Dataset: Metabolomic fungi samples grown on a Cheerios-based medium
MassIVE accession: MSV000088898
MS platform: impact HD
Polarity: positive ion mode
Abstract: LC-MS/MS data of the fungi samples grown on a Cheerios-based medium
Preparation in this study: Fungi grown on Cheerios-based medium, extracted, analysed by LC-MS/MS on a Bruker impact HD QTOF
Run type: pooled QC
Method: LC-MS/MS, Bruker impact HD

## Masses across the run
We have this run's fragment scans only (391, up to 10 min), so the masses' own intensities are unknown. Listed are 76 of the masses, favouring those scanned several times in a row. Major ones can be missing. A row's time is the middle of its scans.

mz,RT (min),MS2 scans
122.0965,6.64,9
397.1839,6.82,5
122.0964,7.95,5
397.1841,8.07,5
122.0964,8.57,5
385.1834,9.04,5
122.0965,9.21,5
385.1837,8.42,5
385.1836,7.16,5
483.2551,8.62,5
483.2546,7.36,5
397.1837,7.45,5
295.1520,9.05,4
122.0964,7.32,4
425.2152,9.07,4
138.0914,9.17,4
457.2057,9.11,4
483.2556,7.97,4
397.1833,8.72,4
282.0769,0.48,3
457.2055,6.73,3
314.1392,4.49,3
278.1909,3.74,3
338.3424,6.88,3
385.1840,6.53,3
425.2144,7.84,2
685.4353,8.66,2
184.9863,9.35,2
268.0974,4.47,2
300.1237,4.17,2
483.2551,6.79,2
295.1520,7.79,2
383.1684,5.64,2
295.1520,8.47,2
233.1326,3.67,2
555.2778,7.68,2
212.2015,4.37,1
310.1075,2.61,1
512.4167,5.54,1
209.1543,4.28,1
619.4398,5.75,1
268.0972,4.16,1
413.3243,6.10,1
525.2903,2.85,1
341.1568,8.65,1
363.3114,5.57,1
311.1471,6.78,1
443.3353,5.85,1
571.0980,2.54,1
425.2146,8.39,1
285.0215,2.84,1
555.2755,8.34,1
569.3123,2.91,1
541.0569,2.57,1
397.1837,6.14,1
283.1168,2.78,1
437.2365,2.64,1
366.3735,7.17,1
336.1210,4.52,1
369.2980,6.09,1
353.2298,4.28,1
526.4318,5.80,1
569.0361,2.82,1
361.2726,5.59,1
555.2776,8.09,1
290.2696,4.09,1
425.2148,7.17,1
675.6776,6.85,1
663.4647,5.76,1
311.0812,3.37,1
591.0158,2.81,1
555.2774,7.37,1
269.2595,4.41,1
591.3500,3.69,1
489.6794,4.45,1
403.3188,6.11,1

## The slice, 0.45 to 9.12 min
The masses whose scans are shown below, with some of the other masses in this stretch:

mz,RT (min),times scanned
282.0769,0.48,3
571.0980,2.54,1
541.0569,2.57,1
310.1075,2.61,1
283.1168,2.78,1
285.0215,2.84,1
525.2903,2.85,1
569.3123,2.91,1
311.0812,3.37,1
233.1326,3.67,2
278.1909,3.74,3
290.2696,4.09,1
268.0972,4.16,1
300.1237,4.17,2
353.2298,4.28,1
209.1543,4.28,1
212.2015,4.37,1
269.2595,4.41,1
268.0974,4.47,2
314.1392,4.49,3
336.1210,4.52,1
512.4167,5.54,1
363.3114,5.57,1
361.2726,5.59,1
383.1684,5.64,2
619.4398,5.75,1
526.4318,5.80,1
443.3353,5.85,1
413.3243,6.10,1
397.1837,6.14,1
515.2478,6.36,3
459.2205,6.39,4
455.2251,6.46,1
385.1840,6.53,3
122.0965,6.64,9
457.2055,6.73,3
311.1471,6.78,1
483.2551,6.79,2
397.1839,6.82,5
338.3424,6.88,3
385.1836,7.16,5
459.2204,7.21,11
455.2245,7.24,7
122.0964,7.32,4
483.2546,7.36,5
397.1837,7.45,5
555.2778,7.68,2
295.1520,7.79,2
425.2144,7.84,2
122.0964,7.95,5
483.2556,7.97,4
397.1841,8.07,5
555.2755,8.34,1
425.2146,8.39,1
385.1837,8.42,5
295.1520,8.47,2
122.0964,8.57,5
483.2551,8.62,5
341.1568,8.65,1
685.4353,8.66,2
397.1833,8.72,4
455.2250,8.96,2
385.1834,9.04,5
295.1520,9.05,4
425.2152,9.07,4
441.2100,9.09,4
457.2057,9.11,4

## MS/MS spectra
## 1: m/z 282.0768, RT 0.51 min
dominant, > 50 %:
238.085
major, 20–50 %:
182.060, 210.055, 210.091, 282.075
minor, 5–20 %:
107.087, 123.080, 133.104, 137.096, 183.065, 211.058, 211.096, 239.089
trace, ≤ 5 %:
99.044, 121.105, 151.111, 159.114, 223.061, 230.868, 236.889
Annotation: Ion C16H12NO4+, likely [M+H]+ of C16H11NO4; structure open. Estimated probability 0.79.
Peak formulas, by exact mass:
182.060 C12H8NO+
210.055 C13H8NO2+
210.091 C14H12NO+
238.085 C15H12NO2+
282.075 C16H12NO4+ (precursor)

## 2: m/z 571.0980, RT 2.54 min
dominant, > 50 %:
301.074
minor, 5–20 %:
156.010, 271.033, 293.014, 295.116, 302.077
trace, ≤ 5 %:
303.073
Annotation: Tentative formulas, best first: C25H25NaO12P+ 0.18. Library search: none.

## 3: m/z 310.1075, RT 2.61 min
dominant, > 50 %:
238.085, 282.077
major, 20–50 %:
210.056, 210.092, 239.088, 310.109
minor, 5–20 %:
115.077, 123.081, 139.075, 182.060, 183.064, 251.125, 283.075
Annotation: Ion formula probably C18H16NO4+. Estimated probability 0.58.
Peak formulas, by exact mass:
139.075 C8H11O2+
182.060 C12H8NO+
210.056 C13H8NO2+
210.092 C14H12NO+
238.085 C15H12NO2+
282.077 C16H12NO4+
310.109 C18H16NO4+ (precursor)

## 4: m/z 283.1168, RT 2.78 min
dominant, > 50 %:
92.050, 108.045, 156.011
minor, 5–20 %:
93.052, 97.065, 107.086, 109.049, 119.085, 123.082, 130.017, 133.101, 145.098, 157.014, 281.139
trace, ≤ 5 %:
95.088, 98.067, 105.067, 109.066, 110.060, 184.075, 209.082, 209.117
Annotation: Ion formula probably C14H19O6+. Another ion of the same compound would help confirm this. Some main peaks are unassigned, so the spectrum may be mixed.

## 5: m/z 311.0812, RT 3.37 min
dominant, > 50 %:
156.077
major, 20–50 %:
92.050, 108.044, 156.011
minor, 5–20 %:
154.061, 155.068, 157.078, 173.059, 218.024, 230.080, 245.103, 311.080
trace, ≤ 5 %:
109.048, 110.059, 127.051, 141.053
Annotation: Likely Sulfadimethoxine, COc1cc(NS(=O)(=O)c2ccc(N)cc2)nc(OC)n1 (C12H14N4O4S, [M+H]+). Estimated probability 0.79.
Structure candidates for C12H14N4O4S [M+H]+, most likely first:
0.79 Sulfadimethoxine, COc1cc(NS(=O)(=O)c2ccc(N)cc2)nc(OC)n1
0.09 sulphamoprine, COc1cc(OC)nc(NS(=O)(=O)c2ccc(N)cc2)n1
0.05 Sulfadoxine, COc1ncnc(NS(=O)(=O)c2ccc(N)cc2)c1OC
0.07 not listed
Peak formulas, by exact mass:
92.050 C6H6N+
108.044 C6H6NO+
127.051 C5H7N2O2+
154.061 C6H8N3O2+
156.011 C6H6NO2S+
156.077 C6H10N3O2+
218.024 C6H8N3O4S+
245.103 C12H13N4O2+
311.080 C12H15N4O4S+ (precursor)

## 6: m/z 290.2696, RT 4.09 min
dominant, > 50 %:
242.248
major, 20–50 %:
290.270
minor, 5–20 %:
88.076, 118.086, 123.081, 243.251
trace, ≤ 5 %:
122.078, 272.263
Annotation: Ion C16H36NO3+, likely [M+H]+ of C16H35NO3; structure open. Estimated probability 0.81.
Structure candidates for C16H35NO3 [M+H]+, most likely first:
0.46 N,N-bis(2-hydroxyethyl)dodecan-1-amine oxide, CCCCCCCCCCCC[N+]([O-])(CCO)CCO
0.54 not listed
Peak formulas, by exact mass:
88.076 C4H10NO+
118.086 C5H12NO2+
242.248 C15H32NO+
290.270 C16H36NO3+ (precursor)

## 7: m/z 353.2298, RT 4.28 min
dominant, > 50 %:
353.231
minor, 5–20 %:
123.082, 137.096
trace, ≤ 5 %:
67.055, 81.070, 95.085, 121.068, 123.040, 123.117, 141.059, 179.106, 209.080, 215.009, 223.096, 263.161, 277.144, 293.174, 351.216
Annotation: Small ions: 137.096 C9H13O+, 123.117 C9H15+, 81.070 C6H9+, 67.055 C5H7+. No confident formula. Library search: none.

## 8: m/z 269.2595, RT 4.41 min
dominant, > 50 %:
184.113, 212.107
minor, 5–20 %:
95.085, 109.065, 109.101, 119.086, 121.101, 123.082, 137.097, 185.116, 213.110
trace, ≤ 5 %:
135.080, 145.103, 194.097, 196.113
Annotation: Small ions: 109.101 C8H13+. No confident formula. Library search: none.

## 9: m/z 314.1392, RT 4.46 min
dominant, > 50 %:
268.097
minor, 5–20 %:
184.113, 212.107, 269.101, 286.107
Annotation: Likely Coumarin 314, CCOC(=O)c1cc2cc3c4c(c2oc1=O)CCCN4CCC3 (C18H19NO4, [M+H]+). Estimated probability 0.89.
Structure candidates for C18H19NO4 [M+H]+, most likely first:
0.89 Coumarin 314, CCOC(=O)c1cc2cc3c4c(c2oc1=O)CCCN4CCC3
0.11 not listed
Peak formulas, by exact mass:
184.113 C13H14N+
212.107 C14H14NO+
268.097 C16H14NO3+
286.107 C16H16NO4+

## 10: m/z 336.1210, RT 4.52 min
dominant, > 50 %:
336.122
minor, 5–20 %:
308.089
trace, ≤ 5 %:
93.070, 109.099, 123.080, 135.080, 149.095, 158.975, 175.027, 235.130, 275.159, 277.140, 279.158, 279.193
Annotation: Comes out with scan 9, and together they fit one molecule, C18H19NO4, as [M+H]+ there and [M+Na]+ here. Likely Coumarin 314, CCOC(=O)c1cc2cc3c4c(c2oc1=O)CCCN4CCC3 (C18H19NO4, [M+Na]+). Estimated probability 0.84. Class: Coumarins and derivatives. Another ion of the same compound would help confirm this.
Peak formulas, by exact mass:
93.070 C7H9+
135.080 C9H11O+
149.095 C10H13O+
308.089 C16H15NNaO4+
336.122 C18H19NNaO4+ (precursor)

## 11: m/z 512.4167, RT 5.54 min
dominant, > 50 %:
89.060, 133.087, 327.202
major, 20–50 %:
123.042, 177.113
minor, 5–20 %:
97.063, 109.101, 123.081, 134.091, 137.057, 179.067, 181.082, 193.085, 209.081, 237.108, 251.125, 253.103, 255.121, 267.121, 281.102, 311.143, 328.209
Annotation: Ion formula probably C26H58NO8+. Estimated probability 0.69.
Peak formulas, by exact mass:
89.060 C4H9O2+
97.063 C6H9O+
109.101 C8H13+
133.087 C6H13O3+
327.202 C14H31O8+

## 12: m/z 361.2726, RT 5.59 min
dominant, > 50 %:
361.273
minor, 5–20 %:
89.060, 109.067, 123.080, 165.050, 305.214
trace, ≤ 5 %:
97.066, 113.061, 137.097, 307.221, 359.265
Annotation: Ion formula probably C23H37O3+. A better scan would help confirm this.

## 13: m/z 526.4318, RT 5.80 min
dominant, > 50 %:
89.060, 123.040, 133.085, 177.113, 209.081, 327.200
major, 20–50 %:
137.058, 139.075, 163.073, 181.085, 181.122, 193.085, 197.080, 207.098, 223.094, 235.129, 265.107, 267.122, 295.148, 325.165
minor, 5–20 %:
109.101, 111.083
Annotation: Ion formula probably C27H60NO8+. The call may need more than this one scan.

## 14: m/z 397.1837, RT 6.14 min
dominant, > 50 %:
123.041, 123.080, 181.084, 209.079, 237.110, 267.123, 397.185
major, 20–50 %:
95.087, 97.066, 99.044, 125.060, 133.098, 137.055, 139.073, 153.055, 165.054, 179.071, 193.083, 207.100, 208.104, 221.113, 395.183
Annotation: Small ions: 125.060 C7H9O2+, 97.066 C6H9O+. Tentative formulas, best first: C18H30NaO8+ 0.16. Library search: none.

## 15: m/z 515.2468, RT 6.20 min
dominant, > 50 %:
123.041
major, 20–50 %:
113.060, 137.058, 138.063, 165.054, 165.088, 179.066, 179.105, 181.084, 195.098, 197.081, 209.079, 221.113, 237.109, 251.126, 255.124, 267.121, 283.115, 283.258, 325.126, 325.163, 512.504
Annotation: Ion formula probably C21H35N6O9+. The call may need more than this one scan. Estimated probability 0.74.
Peak formulas, by exact mass:
113.060 C6H9O2+
165.088 C6H9N6+
283.258 C14H31N6+

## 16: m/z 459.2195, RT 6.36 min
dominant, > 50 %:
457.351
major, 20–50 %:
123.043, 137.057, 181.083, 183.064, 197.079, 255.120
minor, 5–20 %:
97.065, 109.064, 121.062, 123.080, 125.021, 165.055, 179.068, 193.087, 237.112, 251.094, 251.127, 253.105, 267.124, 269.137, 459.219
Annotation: Likely magnesium adduct ion: MgC16H38N3O8Cl+. Estimated probability 0.85.

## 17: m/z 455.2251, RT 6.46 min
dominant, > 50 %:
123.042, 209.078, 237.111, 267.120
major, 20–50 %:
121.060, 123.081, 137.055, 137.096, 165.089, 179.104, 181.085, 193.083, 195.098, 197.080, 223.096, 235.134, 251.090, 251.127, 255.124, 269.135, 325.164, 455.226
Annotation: Ion formula probably C21H36NaO9+. The call may need more than this one scan. Estimated probability 0.55.
Peak formulas, by exact mass:
137.096 C9H13O+
165.089 C8H14NaO2+
179.104 C9H16NaO2+
223.096 C12H15O4+
235.134 C14H19O3+
251.090 C11H16NaO5+
269.135 C12H22NaO5+
455.226 C21H36NaO9+ (precursor)

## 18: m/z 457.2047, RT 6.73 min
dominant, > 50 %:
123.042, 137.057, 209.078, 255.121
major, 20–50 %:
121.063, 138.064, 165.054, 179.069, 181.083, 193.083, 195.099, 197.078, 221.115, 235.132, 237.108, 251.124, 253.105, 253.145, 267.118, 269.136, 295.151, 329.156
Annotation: Ion C20H34NaO10+, likely [M+Na]+ of C20H34O10; structure open. A better scan would help confirm this. Estimated probability 0.75.
Peak formulas, by exact mass:
235.132 C14H19O3+
251.124 C12H20NaO4+
253.145 C14H21O4+
295.151 C14H24NaO5+

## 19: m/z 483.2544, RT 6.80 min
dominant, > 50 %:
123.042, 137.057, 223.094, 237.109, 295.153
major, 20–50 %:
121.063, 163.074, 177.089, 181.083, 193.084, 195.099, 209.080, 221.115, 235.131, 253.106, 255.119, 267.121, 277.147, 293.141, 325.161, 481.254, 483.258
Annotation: No confident formula. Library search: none.

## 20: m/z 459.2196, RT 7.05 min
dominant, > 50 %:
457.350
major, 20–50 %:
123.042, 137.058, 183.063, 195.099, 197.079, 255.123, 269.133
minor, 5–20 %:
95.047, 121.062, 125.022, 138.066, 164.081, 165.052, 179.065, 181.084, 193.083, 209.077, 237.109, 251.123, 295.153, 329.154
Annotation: Likely magnesium adduct ion: MgC16H38N3O8Cl+. Estimated probability 0.85.

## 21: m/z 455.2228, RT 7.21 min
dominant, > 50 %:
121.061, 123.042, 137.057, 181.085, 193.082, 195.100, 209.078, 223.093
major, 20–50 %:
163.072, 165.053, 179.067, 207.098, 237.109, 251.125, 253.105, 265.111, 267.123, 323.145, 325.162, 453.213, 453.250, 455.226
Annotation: Ion C21H36NaO9+, likely [M+Na]+ of C21H36O9; structure open. A better scan would help confirm this. Estimated probability 0.77.
Peak formulas, by exact mass:
163.072 C8H12NaO2+
207.098 C10H16NaO3+
223.093 C10H16NaO4+
251.125 C12H20NaO4+
323.145 C15H24NaO6+
455.226 C21H36NaO9+ (precursor)

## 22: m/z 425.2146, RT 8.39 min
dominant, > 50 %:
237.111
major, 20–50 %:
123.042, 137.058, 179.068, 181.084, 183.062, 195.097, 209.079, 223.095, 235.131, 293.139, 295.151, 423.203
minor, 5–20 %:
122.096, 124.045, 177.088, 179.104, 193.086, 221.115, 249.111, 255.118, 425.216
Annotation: Ion C20H34NaO8+, likely [M+Na]+ of C20H34O8; structure open. Estimated probability 0.88.
Peak formulas, by exact mass:
177.088 C9H14NaO2+
179.104 C9H16NaO2+
221.115 C11H18NaO3+
249.111 C12H18NaO4+
295.151 C14H24NaO5+
425.216 C20H34NaO8+ (precursor)

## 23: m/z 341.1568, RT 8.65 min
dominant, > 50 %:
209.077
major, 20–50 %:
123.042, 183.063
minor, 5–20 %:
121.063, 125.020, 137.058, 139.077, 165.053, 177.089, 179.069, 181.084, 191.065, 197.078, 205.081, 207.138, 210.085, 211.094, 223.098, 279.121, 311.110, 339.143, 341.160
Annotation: Ion C15H26NaO7+, likely [M+Na]+ of C15H26O7; structure open. A better scan would help confirm this. Estimated probability 0.72.
Peak formulas, by exact mass:
125.020 C4H6NaO3+
177.089 C9H14NaO2+
207.138 C13H19O2+
223.098 C12H15O4+
311.110 C13H20NaO7+

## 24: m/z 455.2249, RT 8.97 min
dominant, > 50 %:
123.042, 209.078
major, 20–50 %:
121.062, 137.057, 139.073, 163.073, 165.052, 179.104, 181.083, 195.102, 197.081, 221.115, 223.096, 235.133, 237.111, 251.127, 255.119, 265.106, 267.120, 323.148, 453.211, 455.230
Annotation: Ion C21H36NaO9+, likely [M+Na]+ of C21H36O9; structure open. A better scan would help confirm this. Estimated probability 0.76.
Peak formulas, by exact mass:
139.073 C6H12NaO2+
163.073 C8H12NaO2+
179.104 C9H16NaO2+
223.096 C12H15O4+
235.133 C14H19O3+
251.127 C14H19O4+
265.106 C12H18NaO5+
323.148 C15H24NaO6+

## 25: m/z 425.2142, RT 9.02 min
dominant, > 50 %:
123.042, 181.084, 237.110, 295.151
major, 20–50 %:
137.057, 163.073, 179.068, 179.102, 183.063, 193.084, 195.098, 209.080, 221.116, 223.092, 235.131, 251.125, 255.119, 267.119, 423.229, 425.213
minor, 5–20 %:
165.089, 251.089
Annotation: Ion C20H34NaO8+, likely [M+Na]+ of C20H34O8; structure open. Estimated probability 0.88.
Peak formulas, by exact mass:
163.073 C8H12NaO2+
165.089 C8H14NaO2+
221.116 C13H17O3+
223.092 C10H16NaO4+
251.089 C11H16NaO5+
251.125 C12H20NaO4+
425.213 C20H34NaO8+ (precursor)

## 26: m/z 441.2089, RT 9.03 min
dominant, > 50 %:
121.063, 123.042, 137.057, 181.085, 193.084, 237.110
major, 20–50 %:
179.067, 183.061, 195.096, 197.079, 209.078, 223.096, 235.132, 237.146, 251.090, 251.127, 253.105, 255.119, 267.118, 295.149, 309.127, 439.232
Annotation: Ion C20H34NaO9+, likely [M+Na]+ of C20H34O9; structure open. A better scan would help confirm this. Estimated probability 0.77.
Peak formulas, by exact mass:
223.096 C12H15O4+
237.146 C12H22NaO3+
251.090 C11H16NaO5+
295.149 C14H24NaO5+

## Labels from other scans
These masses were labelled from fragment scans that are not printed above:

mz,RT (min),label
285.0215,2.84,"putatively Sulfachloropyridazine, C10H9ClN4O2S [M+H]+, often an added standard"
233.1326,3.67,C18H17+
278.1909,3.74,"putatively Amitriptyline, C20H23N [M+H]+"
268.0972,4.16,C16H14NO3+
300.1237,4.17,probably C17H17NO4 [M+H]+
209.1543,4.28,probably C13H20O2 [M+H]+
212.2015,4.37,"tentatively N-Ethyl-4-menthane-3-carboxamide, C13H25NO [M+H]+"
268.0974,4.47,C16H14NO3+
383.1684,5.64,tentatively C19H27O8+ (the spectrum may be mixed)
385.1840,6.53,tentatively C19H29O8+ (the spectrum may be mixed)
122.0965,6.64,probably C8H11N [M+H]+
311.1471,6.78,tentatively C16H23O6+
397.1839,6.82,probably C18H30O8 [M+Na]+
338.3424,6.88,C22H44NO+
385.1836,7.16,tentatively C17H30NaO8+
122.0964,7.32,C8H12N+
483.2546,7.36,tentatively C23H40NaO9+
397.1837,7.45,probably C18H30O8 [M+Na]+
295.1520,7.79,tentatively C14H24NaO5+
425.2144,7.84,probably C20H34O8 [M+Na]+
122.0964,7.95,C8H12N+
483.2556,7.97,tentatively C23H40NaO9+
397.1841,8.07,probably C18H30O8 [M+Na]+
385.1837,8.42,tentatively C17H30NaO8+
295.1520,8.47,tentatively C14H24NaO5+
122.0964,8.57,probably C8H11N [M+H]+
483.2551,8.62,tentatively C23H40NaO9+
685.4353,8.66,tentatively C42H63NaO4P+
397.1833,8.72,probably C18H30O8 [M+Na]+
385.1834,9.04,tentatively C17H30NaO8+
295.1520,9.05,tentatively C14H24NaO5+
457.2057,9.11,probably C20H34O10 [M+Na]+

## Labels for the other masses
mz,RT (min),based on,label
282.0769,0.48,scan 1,probably C16H11NO4 [M+H]+
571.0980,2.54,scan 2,unknown
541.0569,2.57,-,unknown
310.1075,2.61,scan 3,tentatively C18H16NO4+
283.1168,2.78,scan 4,tentatively C14H19O6+ (the spectrum may be mixed)
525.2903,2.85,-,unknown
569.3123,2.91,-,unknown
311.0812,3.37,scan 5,"likely Sulfadimethoxine, C12H14N4O4S [M+H]+, often an added standard"
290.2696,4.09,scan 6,probably C16H35NO3 [M+H]+
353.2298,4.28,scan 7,unknown
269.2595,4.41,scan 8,unknown
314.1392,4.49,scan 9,"likely Coumarin 314, C18H19NO4 [M+H]+, usually a lab contaminant"
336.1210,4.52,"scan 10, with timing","probably [M+Na]+ of the molecule that gives 314.1392 (likely Coumarin 314), usually a lab contaminant"
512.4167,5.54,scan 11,tentatively C26H58NO8+
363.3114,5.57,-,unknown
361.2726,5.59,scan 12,tentatively C23H37O3+
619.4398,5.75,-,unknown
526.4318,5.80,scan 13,tentatively C27H60NO8+
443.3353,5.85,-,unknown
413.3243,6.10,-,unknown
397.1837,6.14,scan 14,unknown
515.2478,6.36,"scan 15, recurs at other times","tentatively C21H35N6O9+ (perhaps background, or a peak's tail)"
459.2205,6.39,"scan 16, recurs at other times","probably a magnesium adduct ion (perhaps background, or a peak's tail)"
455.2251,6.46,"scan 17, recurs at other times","tentatively C21H36NaO9+ (perhaps background, or a peak's tail)"
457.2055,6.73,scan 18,probably C20H34O10 [M+Na]+
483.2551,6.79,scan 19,unknown
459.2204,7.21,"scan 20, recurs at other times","probably a magnesium adduct ion (perhaps background, or a peak's tail)"
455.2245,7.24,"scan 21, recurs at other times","probably C21H36O9 [M+Na]+ (perhaps background, or a peak's tail)"
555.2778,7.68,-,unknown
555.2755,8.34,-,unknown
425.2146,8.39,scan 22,probably C20H34O8 [M+Na]+
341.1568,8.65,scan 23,probably C15H26O7 [M+Na]+
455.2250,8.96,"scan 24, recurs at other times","probably C21H36O9 [M+Na]+ (perhaps background, or a peak's tail)"
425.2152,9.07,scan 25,probably C20H34O8 [M+Na]+
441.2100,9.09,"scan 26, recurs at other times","probably C20H34O9 [M+Na]+ (perhaps background, or a peak's tail)"

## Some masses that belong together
- At 4.49 min, 2 masses probably come from one molecule, likely Coumarin 314 (C18H19NO4), usually a lab contaminant: 314.1392 [M+H]+ and 336.1210 [M+Na]+.